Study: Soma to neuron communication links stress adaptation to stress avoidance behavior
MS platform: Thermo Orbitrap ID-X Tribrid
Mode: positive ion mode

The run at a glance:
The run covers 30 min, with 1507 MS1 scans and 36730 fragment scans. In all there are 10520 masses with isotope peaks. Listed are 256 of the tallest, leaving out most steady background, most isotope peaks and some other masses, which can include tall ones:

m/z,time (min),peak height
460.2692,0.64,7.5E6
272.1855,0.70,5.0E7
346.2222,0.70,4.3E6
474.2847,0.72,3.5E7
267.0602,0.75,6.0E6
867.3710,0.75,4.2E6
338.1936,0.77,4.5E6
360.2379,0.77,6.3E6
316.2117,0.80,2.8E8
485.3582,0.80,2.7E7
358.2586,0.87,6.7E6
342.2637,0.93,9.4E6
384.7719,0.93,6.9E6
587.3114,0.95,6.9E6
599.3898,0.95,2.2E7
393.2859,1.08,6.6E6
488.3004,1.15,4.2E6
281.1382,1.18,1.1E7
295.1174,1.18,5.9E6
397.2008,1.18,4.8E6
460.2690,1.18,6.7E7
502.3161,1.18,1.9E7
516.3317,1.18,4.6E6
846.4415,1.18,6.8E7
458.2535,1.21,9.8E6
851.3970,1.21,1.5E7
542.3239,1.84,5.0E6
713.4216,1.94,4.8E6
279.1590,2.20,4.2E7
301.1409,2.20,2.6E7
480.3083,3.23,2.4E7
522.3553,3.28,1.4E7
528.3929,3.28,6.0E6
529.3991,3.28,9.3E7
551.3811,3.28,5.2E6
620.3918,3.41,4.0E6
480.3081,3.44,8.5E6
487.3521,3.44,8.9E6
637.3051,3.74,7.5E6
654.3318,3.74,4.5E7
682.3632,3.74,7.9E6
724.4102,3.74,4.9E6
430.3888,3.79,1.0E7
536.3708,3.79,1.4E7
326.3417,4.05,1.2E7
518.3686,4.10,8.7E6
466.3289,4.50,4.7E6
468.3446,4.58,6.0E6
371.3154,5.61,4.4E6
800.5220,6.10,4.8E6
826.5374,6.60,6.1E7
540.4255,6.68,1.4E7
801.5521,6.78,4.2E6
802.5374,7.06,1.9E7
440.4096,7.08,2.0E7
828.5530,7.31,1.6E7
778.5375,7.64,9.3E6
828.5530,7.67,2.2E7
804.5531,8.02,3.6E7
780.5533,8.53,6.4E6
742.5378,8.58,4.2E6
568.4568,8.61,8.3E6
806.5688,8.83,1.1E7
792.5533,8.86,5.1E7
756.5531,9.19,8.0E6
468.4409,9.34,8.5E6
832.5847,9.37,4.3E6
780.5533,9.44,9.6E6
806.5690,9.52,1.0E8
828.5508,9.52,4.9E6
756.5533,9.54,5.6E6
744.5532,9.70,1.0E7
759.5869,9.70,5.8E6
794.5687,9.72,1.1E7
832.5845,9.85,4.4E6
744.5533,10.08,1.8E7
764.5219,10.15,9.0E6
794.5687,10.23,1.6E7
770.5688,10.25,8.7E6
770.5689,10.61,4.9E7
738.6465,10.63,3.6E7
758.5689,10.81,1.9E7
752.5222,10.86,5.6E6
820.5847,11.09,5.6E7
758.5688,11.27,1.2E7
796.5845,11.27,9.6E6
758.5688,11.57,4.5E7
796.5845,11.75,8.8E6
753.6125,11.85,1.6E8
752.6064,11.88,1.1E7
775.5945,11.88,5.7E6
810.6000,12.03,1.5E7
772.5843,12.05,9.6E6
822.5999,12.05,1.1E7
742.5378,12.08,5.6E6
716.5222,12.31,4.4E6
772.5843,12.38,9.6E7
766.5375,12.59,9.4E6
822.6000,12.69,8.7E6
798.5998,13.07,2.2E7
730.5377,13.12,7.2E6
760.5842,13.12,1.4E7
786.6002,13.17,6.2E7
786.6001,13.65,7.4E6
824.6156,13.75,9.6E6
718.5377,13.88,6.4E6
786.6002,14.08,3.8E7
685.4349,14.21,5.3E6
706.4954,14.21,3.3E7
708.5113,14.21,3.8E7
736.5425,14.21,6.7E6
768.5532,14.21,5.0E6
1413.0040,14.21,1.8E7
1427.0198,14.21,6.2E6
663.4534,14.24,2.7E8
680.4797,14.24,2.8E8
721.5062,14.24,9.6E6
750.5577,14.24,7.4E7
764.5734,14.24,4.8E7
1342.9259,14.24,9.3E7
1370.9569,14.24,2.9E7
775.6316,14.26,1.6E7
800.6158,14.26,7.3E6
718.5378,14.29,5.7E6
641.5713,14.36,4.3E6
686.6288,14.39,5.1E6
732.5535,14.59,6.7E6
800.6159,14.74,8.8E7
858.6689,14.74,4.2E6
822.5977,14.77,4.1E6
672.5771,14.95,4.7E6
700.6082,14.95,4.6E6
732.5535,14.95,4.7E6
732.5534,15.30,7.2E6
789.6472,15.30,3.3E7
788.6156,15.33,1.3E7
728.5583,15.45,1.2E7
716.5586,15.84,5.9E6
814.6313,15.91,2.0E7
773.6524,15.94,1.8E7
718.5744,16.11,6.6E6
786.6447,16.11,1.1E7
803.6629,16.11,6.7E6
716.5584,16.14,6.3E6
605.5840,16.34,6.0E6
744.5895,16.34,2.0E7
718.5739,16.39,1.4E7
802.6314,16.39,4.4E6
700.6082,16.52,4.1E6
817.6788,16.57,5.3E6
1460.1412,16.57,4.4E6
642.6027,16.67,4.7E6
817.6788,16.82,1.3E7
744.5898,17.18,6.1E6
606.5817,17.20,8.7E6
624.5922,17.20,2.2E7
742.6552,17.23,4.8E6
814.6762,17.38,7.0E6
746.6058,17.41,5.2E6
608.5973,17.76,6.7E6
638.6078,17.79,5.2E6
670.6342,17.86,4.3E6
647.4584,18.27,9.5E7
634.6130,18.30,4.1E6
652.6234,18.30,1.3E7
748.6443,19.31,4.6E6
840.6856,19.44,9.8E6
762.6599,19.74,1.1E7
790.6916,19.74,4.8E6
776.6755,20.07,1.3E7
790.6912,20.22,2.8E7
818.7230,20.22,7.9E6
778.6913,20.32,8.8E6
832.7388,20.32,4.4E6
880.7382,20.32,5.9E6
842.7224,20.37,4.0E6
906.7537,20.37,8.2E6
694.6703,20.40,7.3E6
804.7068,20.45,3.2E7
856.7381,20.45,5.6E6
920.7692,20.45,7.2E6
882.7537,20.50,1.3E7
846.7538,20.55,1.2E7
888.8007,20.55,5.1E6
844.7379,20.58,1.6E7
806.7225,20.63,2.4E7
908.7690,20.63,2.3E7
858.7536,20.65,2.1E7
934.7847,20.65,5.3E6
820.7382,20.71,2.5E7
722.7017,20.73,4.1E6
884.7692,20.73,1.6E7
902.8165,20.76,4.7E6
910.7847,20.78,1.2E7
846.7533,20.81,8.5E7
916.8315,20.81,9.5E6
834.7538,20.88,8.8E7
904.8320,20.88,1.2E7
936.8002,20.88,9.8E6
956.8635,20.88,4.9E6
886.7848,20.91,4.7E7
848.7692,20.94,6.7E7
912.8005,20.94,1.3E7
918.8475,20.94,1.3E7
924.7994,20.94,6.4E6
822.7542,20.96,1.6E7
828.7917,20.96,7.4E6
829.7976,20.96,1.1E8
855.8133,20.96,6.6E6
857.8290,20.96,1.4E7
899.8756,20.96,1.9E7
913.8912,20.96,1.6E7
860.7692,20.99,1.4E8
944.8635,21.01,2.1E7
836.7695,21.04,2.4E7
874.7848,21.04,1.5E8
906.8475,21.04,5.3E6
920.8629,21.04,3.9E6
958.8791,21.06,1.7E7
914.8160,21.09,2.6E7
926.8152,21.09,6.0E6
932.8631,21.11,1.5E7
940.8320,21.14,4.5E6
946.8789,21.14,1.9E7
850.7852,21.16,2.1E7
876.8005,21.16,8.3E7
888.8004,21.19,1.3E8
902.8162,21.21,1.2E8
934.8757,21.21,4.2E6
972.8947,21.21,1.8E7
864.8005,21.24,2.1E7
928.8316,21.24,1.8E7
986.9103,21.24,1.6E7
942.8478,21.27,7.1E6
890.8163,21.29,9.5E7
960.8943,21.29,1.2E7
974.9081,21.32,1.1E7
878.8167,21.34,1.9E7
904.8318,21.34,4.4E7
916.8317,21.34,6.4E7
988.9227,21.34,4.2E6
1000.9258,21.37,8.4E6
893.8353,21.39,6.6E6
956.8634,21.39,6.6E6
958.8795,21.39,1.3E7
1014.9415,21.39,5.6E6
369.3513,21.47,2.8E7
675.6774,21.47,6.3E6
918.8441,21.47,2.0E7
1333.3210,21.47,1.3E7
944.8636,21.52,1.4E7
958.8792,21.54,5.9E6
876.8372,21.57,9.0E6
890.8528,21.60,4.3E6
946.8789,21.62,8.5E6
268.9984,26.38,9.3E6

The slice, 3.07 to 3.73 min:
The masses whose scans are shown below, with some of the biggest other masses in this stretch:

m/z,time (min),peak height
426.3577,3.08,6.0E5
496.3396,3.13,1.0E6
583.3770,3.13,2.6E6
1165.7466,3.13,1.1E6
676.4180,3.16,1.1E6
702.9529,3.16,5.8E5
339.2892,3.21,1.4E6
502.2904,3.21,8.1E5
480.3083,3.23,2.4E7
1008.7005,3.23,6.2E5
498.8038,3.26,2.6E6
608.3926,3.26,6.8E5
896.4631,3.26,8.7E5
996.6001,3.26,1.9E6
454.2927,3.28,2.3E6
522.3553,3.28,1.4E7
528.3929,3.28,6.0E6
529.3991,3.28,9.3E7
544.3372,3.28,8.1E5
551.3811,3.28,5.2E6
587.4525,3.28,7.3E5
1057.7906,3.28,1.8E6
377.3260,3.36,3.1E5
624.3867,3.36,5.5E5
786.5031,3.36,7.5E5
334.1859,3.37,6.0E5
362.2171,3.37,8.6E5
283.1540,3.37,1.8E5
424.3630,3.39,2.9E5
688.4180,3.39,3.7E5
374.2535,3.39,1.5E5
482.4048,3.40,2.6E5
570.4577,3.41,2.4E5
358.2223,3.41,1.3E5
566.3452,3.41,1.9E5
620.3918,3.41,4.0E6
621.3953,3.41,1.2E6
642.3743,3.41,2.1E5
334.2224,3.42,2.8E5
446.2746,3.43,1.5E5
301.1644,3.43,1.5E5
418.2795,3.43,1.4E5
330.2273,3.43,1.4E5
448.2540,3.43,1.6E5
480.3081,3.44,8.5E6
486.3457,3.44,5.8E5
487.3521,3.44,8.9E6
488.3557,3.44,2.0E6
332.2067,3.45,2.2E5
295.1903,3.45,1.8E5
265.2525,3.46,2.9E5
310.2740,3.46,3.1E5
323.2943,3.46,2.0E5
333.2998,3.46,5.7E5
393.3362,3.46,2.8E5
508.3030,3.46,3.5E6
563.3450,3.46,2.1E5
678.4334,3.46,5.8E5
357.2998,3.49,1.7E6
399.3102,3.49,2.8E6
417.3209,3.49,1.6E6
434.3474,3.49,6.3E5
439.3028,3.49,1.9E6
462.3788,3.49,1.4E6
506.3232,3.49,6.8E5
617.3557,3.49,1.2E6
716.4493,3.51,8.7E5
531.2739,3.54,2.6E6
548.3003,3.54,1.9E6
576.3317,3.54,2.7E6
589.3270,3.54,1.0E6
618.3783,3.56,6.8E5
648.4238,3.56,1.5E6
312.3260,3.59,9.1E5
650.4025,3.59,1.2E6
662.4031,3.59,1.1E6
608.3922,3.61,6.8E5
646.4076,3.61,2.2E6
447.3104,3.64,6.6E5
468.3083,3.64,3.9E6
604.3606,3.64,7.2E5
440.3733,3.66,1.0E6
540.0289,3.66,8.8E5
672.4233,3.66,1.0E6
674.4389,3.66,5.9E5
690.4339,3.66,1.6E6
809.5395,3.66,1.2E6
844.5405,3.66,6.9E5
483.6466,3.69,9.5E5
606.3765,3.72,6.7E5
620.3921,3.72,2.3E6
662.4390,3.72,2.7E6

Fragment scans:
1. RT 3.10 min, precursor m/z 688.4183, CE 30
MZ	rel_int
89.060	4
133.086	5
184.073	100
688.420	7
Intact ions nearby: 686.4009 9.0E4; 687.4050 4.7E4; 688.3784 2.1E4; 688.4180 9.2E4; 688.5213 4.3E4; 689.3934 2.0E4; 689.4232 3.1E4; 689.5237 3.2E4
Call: Likely formula C35H62NO10P ([M+H]+, ion C35H63NO10P+). Confidence 0.85.
Assigned peaks:
184.073 = C5H15NO4P+
688.420 = precursor

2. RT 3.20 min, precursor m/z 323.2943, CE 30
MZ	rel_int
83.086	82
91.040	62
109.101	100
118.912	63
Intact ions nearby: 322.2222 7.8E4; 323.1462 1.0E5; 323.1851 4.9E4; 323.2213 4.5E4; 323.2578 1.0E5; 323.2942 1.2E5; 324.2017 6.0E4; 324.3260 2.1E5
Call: The ion is C21H39O2+. Confidence 0.95.
Assigned peaks:
83.086 = C6H11+
109.101 = C8H13+

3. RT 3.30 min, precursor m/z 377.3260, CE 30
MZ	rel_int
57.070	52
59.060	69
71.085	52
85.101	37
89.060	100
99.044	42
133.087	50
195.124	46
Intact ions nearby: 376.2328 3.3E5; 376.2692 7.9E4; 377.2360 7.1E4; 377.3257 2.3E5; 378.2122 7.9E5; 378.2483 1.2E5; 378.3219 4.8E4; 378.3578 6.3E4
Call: Likely formula C21H44O5 ([M+H]+, ion C21H45O5+). Confidence 0.98. Class: Organooxygen compounds.
Assigned peaks:
57.070 = C4H9+
71.085 = C5H11+
85.101 = C6H13+
99.044 = C5H7O2+
Chance of each structure for C21H44O5 [M+H]+:
2-[2-[2-(2-tridecoxyethoxy)ethoxy]ethoxy]ethanol, CCCCCCCCCCCCCOCCOCCOCCOCCO: 48%
other: 52%

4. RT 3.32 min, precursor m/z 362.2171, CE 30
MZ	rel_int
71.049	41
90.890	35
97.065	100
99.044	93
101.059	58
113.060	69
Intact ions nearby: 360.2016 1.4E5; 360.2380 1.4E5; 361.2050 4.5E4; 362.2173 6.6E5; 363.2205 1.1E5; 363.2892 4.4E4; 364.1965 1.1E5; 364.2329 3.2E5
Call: The ion is C17H32NO7+. Confidence 0.97.
Assigned peaks:
71.049 = C4H7O+
97.065 = C6H9O+
99.044 = C5H7O2+
101.059 = C5H9O2+
113.060 = C6H9O2+

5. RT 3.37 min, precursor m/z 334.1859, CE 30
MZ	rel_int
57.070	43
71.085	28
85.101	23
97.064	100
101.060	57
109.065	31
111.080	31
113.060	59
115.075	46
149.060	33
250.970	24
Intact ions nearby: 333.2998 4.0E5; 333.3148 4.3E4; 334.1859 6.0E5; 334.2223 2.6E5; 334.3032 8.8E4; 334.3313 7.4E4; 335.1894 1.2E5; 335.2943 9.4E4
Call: The ion is C15H28NO7+. Confidence 0.97.
Assigned peaks:
57.070 = C4H9+
71.085 = C5H11+
85.101 = C6H13+
97.064 = C6H9O+
101.060 = C5H9O2+
109.065 = C7H9O+
111.080 = C7H11O+
113.060 = C6H9O2+
115.075 = C6H11O2+
149.060 = C9H9O2+

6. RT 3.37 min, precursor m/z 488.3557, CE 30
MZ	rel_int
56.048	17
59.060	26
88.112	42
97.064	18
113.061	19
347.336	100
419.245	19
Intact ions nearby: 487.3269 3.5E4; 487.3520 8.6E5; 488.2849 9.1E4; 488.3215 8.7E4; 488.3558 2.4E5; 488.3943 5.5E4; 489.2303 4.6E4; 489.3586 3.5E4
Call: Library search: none. No formula scored well. Precursor loses C2H8NO4P to 347.336. Small ions: 97.064 C6H9O+, 88.112 C5H14N+, 59.060 C2H7N2+. The spectrum may be mixed.

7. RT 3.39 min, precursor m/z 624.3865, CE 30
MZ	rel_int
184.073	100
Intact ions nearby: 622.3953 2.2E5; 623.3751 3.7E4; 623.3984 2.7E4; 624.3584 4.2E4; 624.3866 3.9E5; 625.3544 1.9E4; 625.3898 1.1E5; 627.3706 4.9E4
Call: The ion is C30H59NO10P+. Confidence 0.99. Class: Glycerophospholipids.
Assigned peaks:
184.073 = C5H15NO4P+

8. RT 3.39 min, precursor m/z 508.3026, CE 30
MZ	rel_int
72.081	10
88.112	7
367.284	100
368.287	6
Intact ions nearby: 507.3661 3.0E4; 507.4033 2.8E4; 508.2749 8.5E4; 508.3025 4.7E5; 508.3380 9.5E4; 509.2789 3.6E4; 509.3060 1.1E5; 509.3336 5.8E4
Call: The ion is C24H47NO8P+. Confidence 1.00. Class: Glycerophospholipids.
Assigned peaks:
72.081 = C4H10N+
88.112 = C5H14N+
367.284 = C22H39O4+

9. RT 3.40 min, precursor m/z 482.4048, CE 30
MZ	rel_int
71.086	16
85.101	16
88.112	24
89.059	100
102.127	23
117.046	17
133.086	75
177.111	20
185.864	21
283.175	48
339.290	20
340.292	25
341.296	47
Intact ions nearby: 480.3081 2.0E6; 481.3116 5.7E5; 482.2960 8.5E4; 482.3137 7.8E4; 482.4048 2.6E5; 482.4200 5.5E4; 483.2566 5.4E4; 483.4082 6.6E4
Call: The ion is C25H56NO7+. Confidence 0.98. Class: Organooxygen compounds.
Assigned peaks:
71.086 = C5H11+
85.101 = C6H13+
283.175 = C12H27O7+

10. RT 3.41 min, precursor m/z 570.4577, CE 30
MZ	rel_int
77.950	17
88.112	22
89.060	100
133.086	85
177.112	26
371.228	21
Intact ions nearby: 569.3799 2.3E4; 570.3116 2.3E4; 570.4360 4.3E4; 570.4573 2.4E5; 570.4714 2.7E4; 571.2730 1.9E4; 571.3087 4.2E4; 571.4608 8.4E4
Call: The ion is C29H64NO9+. Confidence 0.97. Class: Organooxygen compounds.
Assigned peaks:
89.060 = C4H9O2+
133.086 = C6H13O3+
177.112 = C8H17O4+
371.228 = C16H35O9+

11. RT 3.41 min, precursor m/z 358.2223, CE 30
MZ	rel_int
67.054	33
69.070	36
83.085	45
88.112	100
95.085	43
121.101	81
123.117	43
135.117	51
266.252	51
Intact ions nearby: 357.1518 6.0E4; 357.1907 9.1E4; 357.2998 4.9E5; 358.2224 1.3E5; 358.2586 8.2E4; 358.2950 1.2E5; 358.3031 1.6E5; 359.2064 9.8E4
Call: Best ion formula, uncertain: C18H32NO6+. A better scan would help confirm this. Confidence 0.78. The spectrum may be mixed.
Assigned peaks:
67.054 = C5H7+
69.070 = C5H9+
83.085 = C6H11+
88.112 = C5H14N+
95.085 = C7H11+
121.101 = C9H13+
123.117 = C9H15+
135.117 = C10H15+

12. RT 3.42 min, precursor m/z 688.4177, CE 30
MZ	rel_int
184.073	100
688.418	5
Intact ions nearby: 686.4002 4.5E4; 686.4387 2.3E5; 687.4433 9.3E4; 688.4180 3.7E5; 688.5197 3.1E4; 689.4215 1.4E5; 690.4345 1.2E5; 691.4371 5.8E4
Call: Likely formula C35H62NO10P ([M+H]+, ion C35H63NO10P+). Confidence 0.87.
Assigned peaks:
184.073 = C5H15NO4P+
688.418 = precursor

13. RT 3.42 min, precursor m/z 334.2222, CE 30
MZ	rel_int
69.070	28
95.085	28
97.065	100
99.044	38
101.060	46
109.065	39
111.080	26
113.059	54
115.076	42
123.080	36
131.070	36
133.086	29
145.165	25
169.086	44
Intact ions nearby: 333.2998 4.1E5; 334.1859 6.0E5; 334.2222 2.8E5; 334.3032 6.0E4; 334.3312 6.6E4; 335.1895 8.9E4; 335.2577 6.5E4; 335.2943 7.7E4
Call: Likely formula C16H28O6 ([M+NH4]+, ion C16H32NO6+). Confidence 0.75. The spectrum may be mixed.
Assigned peaks:
69.070 = C5H9+
95.085 = C7H11+
97.065 = C6H9O+
99.044 = C5H7O2+
101.060 = C5H9O2+
109.065 = C7H9O+
111.080 = C7H11O+
113.059 = C6H9O2+
115.076 = C6H11O2+
123.080 = C8H11O+
131.070 = C6H11O3+
133.086 = C6H13O3+
169.086 = C9H13O3+

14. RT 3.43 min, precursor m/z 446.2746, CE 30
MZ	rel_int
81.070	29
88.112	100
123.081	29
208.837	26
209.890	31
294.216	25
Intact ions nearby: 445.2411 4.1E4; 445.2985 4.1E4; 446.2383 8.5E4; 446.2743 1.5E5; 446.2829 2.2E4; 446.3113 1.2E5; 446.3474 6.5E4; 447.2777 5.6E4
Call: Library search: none. No formula scored well. Small ions: 88.112 C5H14N+, 81.070 C6H9+. The spectrum may be mixed.

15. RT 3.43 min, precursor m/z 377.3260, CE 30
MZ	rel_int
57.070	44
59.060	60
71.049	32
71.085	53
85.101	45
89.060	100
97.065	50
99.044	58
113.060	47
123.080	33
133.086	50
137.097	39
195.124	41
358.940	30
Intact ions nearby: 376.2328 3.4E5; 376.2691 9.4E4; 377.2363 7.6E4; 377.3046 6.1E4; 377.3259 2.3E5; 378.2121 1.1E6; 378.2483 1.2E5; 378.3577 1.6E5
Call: Likely formula C21H44O5 ([M+H]+, ion C21H45O5+). Confidence 0.94. Class: Organooxygen compounds.
Assigned peaks:
57.070 = C4H9+
71.049 = C4H7O+
71.085 = C5H11+
85.101 = C6H13+
97.065 = C6H9O+
99.044 = C5H7O2+
113.060 = C6H9O2+
123.080 = C8H11O+
Chance of each structure for C21H44O5 [M+H]+:
2-[2-[2-(2-tridecoxyethoxy)ethoxy]ethoxy]ethanol, CCCCCCCCCCCCCOCCOCCOCCOCCO: 48%
other: 52%

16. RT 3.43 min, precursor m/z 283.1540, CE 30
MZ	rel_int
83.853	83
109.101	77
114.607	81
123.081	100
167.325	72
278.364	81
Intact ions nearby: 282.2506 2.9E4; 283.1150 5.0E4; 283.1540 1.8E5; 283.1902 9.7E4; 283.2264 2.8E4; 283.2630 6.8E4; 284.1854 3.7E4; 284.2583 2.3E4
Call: Best ion formula, uncertain: C15H23O5+. A better scan would help confirm this. Some main peaks are unassigned, so the spectrum may be mixed. The spectrum may be mixed.

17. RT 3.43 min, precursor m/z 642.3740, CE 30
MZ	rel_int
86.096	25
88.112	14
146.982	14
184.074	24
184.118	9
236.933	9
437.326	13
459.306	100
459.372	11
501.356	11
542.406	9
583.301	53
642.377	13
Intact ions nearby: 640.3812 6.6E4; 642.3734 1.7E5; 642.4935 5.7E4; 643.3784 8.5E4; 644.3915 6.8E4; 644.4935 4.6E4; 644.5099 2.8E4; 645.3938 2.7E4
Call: Best ion formula, uncertain: C31H58NNaO9P+. Confidence 0.88. Class: Glycerophospholipids.
Assigned peaks:
86.096 = C5H12N+
88.112 = C5H14N+
146.982 = C2H5NaO4P+
437.326 = C26H45O5+
583.301 = C28H49NaO9P+
642.377 = precursor

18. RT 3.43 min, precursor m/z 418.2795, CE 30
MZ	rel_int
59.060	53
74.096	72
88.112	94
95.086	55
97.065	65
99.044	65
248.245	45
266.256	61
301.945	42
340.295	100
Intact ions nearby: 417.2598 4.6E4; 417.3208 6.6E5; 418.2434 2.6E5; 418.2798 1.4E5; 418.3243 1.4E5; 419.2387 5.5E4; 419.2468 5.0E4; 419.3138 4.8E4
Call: Best ion formula, uncertain: C21H40NO7+. The call may need more than this one scan. Confidence 0.77. The spectrum may be mixed.
Assigned peaks:
95.086 = C7H11+
97.065 = C6H9O+
99.044 = C5H7O2+

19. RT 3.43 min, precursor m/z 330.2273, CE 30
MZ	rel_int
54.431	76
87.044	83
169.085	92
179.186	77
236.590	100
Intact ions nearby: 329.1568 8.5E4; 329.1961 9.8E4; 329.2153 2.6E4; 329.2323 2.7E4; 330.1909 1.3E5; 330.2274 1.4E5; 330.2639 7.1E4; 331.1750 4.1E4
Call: The ion is C17H32NO5+. Some main peaks are unassigned, so the spectrum may be mixed. The spectrum may be mixed.

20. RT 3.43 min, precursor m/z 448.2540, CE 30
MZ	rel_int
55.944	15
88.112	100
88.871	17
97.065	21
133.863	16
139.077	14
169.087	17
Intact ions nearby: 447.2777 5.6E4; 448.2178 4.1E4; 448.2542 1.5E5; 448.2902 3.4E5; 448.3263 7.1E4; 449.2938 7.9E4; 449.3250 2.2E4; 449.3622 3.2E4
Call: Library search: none. No formula scored well. Small ions: 97.065 C6H9O+, 88.112 C5H14N+. The spectrum may be mixed.

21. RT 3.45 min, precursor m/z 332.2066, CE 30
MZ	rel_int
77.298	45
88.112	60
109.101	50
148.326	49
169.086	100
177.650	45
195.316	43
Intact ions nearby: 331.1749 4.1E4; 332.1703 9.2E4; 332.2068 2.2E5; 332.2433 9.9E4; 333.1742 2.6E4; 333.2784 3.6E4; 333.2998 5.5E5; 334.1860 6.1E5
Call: Best ion formula, uncertain: C16H30NO6+. A better scan would help confirm this. Confidence 0.88.
Assigned peaks:
88.112 = C5H14N+
109.101 = C8H13+
169.086 = C9H13O3+

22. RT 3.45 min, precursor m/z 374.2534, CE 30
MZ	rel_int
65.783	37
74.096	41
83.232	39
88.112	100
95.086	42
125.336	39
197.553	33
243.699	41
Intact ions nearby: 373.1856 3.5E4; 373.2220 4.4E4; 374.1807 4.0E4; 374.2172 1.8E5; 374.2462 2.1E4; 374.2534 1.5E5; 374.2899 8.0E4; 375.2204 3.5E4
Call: Best ion formula, uncertain: C19H36NO6+. Some main peaks are unassigned, so the spectrum may be mixed. The spectrum may be mixed.

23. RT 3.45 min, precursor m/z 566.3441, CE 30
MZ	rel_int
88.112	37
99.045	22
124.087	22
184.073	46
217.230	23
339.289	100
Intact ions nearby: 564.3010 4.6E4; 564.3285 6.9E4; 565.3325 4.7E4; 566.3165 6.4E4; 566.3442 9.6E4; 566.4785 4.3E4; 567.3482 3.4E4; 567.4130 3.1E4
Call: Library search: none. No formula scored well. Small ions: 124.087 C6H10N3+, 88.112 C5H14N+. The spectrum may be mixed.

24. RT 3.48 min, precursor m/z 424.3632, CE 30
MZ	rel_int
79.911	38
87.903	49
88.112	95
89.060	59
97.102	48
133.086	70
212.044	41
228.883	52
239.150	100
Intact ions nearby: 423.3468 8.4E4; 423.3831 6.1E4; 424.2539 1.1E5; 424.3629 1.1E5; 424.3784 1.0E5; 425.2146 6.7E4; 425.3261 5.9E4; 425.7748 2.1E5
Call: Best ion formula, uncertain: C22H50NO6+. The spectrum may be mixed.

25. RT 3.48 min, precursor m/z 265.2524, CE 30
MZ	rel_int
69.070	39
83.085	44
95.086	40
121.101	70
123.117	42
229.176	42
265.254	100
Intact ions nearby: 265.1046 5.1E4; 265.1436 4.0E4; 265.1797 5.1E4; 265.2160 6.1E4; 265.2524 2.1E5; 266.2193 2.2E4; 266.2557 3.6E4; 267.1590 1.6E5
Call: The ion is C18H33O+. Confidence 0.96.
Assigned peaks:
69.070 = C5H9+
83.085 = C6H11+
95.086 = C7H11+
121.101 = C9H13+
123.117 = C9H15+
265.254 = precursor
Chance of each structure for C18H32O [M+H]+:
6S,7R-Epoxy-3Z,9Z-octadecadiene, CCC=CCC1OC1CC=CCCCCCCCC: 11%
2E,13Z-Octadecadienal, CCCCC=CCCCCCCCCCC=CC=O: 4%
9,12-Octadecadienal, CCCCCC=CCC=CCCCCCCCC=O: 4%
other: 81%

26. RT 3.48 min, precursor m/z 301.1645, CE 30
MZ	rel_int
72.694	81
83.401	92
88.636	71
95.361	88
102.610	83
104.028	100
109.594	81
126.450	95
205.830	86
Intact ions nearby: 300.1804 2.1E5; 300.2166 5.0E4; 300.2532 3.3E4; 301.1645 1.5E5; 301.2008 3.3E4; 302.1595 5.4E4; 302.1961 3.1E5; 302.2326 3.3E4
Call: Best ion formula, uncertain: C15H25O6+. Another ion of the same compound would help confirm this. Some main peaks are unassigned, so the spectrum may be mixed.

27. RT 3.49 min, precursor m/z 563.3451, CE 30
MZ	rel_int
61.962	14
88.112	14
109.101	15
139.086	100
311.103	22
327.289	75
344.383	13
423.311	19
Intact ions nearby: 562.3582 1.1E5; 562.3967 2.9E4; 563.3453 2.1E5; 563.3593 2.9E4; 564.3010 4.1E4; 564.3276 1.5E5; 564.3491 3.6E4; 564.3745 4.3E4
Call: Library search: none. No formula scored well. Small ions: 139.086 C7H11N2O+, 109.101 C8H13+, 88.112 C5H14N+.

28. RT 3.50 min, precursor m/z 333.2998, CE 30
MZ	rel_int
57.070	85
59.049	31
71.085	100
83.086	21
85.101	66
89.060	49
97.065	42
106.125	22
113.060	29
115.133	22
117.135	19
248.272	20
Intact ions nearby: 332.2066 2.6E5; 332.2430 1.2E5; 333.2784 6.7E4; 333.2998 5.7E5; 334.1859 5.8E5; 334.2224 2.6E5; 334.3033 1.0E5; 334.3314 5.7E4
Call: [M+H]+ of C19H40O4; a weak lead is 2-[2-(2-tridecoxyethoxy)ethoxy]ethanol, CCCCCCCCCCCCCOCCOCCOCCO or something close to it. Confidence 0.59. Class: Organooxygen compounds.
Assigned peaks:
57.070 = C4H9+
59.049 = C3H7O+
71.085 = C5H11+
83.086 = C6H11+
85.101 = C6H13+
97.065 = C6H9O+
113.060 = C6H9O2+

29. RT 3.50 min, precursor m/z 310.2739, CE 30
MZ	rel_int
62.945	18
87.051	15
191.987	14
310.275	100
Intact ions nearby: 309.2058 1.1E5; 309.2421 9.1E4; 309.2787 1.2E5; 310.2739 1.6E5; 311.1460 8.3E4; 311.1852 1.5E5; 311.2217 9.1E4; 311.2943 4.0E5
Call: The ion is C19H36NO2+. A better scan would help confirm this.

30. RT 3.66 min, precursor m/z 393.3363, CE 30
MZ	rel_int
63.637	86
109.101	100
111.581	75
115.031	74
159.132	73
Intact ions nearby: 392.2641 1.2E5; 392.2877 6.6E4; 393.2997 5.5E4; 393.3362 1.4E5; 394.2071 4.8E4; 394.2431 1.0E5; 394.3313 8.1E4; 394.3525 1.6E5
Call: Best ion formula, uncertain: C25H45O3+. A better scan would help confirm this. Some main peaks are unassigned, so the spectrum may be mixed. The spectrum may be mixed.

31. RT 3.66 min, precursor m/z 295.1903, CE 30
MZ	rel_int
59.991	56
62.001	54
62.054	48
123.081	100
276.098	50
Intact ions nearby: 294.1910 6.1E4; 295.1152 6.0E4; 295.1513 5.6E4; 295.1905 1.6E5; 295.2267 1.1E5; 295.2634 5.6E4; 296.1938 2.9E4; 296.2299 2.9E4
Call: Best ion formula, uncertain: C17H27O4+. Confidence 0.64. The spectrum may be mixed.
Assigned peaks:
123.081 = C8H11O+

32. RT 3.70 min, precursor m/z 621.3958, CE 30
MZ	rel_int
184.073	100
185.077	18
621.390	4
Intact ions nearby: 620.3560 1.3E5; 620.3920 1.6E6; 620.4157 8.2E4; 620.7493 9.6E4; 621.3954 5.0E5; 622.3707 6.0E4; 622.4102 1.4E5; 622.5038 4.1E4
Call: The ion is C31H59NO9P+. Confidence 0.96. Class: Glycerophospholipids. The selected precursor is its M+1 isotope peak.

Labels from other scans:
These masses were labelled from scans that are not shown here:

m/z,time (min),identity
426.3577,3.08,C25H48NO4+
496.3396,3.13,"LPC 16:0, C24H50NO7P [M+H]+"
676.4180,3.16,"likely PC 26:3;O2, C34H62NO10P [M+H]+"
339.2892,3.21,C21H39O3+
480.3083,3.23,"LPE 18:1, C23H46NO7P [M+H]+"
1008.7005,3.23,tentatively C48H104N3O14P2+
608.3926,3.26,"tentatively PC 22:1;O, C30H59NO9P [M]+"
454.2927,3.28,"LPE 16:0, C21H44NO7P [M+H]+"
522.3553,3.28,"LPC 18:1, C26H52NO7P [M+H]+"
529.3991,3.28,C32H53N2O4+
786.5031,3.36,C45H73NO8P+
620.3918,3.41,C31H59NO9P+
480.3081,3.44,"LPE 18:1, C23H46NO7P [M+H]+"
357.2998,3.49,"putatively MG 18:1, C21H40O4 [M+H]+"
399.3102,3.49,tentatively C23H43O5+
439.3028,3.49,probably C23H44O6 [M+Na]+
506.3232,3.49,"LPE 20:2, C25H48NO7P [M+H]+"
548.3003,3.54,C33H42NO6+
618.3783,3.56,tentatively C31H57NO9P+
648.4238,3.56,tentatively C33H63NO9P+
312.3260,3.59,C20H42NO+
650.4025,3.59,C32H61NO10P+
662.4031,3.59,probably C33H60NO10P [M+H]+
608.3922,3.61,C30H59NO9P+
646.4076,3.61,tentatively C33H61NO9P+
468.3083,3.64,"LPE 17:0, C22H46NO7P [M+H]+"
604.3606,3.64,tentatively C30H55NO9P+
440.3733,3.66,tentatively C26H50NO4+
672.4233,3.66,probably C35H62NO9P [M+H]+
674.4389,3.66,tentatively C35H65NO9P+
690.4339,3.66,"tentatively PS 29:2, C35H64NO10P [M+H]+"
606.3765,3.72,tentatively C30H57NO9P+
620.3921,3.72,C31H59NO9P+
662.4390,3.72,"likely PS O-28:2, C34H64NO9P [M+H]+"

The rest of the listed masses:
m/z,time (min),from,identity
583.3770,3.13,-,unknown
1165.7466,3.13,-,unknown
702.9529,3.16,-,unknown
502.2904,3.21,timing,probably [M+Na]+ of the molecule that gives 480.3083 (LPE 18:1)
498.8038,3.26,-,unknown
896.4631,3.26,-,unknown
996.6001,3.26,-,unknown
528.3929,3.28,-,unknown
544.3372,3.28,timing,probably [M+Na]+ of the molecule that gives 522.3553 (LPC 18:1)
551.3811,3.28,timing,probably [M+Na]+ of the molecule that gives 529.3991 (C32H52N2O4)
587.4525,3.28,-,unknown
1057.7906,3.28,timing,probably [2M+H]+ of the molecule that gives 529.3991 (C32H52N2O4)
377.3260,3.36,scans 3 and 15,probably C21H44O5 [M+H]+
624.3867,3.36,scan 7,C30H59NO10P+
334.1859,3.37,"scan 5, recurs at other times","C15H28NO7+ (perhaps background, or a peak's tail)"
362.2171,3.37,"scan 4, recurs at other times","C17H32NO7+ (perhaps background, or a peak's tail)"
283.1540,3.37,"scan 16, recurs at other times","tentatively C15H23O5+ (the spectrum may be mixed) (perhaps background, or a peak's tail)"
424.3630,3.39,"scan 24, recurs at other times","tentatively C22H50NO6+ (the spectrum may be mixed) (perhaps background, or a peak's tail)"
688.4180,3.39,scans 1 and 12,probably C35H62NO10P [M+H]+
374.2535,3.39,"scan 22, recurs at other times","tentatively C19H36NO6+ (the spectrum may be mixed) (perhaps background, or a peak's tail)"
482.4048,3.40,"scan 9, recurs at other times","C25H56NO7+ (perhaps background, or a peak's tail)"
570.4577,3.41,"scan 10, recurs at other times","C29H64NO9+ (perhaps background, or a peak's tail)"
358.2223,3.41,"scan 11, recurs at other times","tentatively C18H32NO6+ (the spectrum may be mixed) (perhaps background, or a peak's tail)"
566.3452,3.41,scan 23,unknown
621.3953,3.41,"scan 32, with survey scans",probably an isotope peak of 620.3918
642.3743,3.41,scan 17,tentatively C31H58NNaO9P+
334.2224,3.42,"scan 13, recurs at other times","probably C16H28O6 [M+NH4]+ (the spectrum may be mixed) (perhaps background, or a peak's tail)"
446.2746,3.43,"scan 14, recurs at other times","unknown (perhaps background, or a peak's tail)"
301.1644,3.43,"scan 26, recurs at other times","tentatively C15H25O6+ (the spectrum may be mixed) (perhaps background, or a peak's tail)"
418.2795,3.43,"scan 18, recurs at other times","tentatively C21H40NO7+ (the spectrum may be mixed) (perhaps background, or a peak's tail)"
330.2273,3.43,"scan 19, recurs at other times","probably C17H32NO5+ (the spectrum may be mixed) (perhaps background, or a peak's tail)"
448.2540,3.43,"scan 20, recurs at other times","unknown (perhaps background, or a peak's tail)"
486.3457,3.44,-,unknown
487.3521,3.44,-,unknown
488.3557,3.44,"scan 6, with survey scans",probably an isotope peak of 487.3521
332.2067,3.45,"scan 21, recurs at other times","tentatively C16H30NO6+ (perhaps background, or a peak's tail)"
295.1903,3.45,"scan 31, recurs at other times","tentatively C17H27O4+ (the spectrum may be mixed) (perhaps background, or a peak's tail)"
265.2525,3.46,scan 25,C18H33O+
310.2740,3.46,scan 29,probably C19H36NO2+
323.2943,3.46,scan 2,C21H39O2+
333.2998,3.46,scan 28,"tentatively 2-[2-(2-tridecoxyethoxy)ethoxy]ethanol or an isomer, C19H40O4 [M+H]+, usually a lab contaminant"
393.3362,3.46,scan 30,tentatively C25H45O3+ (the spectrum may be mixed)
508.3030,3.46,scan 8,C24H47NO8P+
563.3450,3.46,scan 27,unknown
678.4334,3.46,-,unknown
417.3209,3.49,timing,probably [M+H]+ of the molecule that gives 439.3028 (C23H44O6)
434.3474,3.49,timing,probably [M+NH4]+ of the molecule that gives 439.3028 (C23H44O6)
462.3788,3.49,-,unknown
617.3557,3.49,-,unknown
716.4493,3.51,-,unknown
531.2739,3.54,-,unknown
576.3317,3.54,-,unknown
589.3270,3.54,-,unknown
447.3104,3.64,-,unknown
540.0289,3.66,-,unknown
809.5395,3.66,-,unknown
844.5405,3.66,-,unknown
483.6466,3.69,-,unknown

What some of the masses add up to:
- At 3.23 min, 2 masses probably come from one molecule, LPE 18:1 (C23H46NO7P): 480.3083 [M+H]+ and 502.2904 [M+Na]+.
- At 3.28 min, 2 masses probably come from one molecule, LPC 18:1 (C26H52NO7P): 522.3553 [M+H]+ and 544.3372 [M+Na]+.
- At 3.28 min, 3 masses probably come from one molecule, C32H52N2O4: 529.3991 [M+H]+, 551.3811 [M+Na]+ and 1057.7906 [2M+H]+.
- At 3.49 min, 3 masses probably come from one molecule, C23H44O6: 439.3028 [M+Na]+, 417.3209 [M+H]+ and 434.3474 [M+NH4]+.